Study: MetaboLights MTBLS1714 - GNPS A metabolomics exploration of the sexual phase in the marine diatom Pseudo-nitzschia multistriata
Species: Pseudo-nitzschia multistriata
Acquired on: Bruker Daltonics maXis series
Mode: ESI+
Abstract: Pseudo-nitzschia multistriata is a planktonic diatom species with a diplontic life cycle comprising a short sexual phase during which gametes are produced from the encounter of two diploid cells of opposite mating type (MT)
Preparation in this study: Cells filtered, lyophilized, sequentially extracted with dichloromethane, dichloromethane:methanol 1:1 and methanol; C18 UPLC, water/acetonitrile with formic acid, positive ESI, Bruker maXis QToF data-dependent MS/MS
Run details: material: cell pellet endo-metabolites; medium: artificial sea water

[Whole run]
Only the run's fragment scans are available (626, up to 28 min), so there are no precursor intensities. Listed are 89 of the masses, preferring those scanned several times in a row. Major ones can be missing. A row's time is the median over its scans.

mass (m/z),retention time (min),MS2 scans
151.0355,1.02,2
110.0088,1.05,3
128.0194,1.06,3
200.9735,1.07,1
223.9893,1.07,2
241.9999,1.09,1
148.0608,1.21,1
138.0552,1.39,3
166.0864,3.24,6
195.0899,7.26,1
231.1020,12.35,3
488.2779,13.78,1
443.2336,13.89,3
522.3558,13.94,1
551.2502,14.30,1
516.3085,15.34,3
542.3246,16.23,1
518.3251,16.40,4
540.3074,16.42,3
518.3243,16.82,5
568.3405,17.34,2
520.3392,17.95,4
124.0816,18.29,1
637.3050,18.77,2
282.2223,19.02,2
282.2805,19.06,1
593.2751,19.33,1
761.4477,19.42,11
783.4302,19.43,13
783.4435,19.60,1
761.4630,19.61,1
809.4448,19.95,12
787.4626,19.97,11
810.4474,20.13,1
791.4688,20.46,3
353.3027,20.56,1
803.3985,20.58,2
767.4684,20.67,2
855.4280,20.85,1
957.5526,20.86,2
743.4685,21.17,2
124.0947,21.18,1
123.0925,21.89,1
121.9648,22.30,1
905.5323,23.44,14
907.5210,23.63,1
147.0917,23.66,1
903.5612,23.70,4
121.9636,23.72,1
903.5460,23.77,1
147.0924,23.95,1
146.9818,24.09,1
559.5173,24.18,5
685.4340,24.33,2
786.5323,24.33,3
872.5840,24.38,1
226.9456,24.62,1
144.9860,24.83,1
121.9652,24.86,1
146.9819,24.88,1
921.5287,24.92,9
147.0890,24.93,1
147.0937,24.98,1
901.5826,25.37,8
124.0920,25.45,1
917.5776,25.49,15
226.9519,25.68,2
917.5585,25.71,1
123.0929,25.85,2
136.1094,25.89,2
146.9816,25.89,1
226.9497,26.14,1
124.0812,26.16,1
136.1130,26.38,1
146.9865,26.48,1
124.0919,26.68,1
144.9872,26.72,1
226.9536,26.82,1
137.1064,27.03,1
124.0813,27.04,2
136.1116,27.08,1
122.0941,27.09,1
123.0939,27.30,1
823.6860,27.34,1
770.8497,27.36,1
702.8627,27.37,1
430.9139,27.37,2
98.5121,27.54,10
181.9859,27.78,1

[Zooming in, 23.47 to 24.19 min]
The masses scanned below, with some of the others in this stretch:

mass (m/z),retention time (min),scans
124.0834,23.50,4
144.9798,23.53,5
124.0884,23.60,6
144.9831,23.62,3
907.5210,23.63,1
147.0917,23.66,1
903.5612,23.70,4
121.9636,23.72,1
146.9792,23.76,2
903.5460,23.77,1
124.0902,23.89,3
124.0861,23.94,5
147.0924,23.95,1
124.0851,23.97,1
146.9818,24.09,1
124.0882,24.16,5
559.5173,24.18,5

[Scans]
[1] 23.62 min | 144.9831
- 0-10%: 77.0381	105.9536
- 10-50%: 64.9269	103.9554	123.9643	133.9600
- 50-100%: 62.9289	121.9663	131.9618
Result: Likely inorganic or metal-containing ion. (p = 0.80)

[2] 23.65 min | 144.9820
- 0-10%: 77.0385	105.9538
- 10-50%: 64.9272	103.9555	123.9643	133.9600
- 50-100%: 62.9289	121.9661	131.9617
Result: Likely inorganic or metal-containing ion. (p = 0.80)

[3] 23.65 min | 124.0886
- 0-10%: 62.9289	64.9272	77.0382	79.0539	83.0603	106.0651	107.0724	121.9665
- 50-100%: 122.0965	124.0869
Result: Fragments with one fitting formula: 83.0603 C4H7N2+.

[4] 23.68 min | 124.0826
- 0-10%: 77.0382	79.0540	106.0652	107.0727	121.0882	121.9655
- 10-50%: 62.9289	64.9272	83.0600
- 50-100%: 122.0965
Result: No annotation.

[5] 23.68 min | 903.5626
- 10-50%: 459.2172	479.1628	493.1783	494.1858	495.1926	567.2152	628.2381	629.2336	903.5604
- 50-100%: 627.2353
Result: Best ion formula, uncertain: C55H75N4O7+. The call may need more than this one scan. Some main peaks are unassigned, so the spectrum may be mixed.

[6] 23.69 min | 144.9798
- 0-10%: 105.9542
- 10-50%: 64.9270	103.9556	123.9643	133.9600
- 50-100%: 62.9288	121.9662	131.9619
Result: Likely inorganic or metal-containing ion. (p = 0.80)

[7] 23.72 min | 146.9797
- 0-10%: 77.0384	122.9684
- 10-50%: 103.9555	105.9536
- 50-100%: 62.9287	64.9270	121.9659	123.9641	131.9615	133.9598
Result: Likely inorganic or metal-containing ion. (p = 0.80)

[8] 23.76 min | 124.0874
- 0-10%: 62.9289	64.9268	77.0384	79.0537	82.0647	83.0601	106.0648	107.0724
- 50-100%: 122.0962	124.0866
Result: Best ion formula, uncertain: C6H10N3+.

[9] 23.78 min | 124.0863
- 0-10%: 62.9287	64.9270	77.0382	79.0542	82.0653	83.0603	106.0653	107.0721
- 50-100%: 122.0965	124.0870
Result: Best ion formula, uncertain: C6H10N3+. The call may need more than this one scan.

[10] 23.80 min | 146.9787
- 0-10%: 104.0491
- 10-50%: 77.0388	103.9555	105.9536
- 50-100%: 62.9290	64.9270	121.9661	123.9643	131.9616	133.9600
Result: Likely inorganic or metal-containing ion. (p = 0.80)

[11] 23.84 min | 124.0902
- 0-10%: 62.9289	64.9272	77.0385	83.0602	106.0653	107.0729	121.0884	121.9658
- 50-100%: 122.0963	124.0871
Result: No annotation.

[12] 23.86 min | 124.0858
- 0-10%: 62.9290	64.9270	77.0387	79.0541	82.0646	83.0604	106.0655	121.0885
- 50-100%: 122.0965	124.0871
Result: Fragments with one fitting formula: 83.0604 C4H7N2+, 79.0541 C6H7+, 77.0387 C6H5+.

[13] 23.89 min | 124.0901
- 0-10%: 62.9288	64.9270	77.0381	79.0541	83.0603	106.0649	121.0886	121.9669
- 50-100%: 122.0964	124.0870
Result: Fragments with one fitting formula: 79.0541 C6H7+.

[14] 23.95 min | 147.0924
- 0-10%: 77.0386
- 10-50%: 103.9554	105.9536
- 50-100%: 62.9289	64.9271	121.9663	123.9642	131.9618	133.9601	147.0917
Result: Likely inorganic or metal-containing ion. (p = 0.80)

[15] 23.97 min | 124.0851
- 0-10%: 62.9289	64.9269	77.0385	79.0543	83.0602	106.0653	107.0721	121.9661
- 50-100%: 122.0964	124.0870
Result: Fragments with one fitting formula: 83.0602 C4H7N2+, 79.0543 C6H7+, 77.0385 C6H5+.

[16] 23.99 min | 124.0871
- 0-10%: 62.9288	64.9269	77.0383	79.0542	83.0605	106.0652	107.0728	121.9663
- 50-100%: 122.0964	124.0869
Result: Best ion formula, uncertain: C6H10N3+.

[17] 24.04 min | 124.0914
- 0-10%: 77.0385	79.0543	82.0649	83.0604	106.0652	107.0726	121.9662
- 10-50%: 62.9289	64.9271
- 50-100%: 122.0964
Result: Unassigned.

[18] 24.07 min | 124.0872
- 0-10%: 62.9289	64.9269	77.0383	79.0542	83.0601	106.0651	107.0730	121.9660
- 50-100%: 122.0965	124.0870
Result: Best ion formula, uncertain: C6H10N3+.

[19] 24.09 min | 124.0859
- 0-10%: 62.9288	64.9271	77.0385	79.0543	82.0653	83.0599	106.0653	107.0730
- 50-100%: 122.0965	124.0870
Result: Fragments with one fitting formula: 83.0599 C4H7N2+, 79.0543 C6H7+, 77.0385 C6H5+.

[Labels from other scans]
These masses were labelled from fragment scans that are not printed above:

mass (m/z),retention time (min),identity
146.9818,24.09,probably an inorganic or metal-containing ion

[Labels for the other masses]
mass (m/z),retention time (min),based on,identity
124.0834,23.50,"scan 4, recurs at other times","not assigned (perhaps background, or a peak's tail)"
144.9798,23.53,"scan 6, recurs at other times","probably an inorganic or metal-containing ion (perhaps background, or a peak's tail)"
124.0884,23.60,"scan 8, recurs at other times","tentatively C6H10N3+ (perhaps background, or a peak's tail)"
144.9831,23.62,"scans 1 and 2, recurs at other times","probably an inorganic or metal-containing ion (perhaps background, or a peak's tail)"
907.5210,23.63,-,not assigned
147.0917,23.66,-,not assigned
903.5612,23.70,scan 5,tentatively C55H75N4O7+ (the spectrum may be mixed)
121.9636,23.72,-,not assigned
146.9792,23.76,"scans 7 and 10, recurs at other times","probably an inorganic or metal-containing ion (perhaps background, or a peak's tail)"
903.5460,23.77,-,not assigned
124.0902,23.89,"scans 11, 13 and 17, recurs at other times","not assigned (perhaps background, or a peak's tail)"
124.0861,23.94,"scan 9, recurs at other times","tentatively C6H10N3+ (perhaps background, or a peak's tail)"
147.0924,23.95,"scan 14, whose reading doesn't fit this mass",not assigned
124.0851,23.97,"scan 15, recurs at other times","not assigned (perhaps background, or a peak's tail)"
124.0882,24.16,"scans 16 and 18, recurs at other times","tentatively C6H10N3+ (perhaps background, or a peak's tail)"
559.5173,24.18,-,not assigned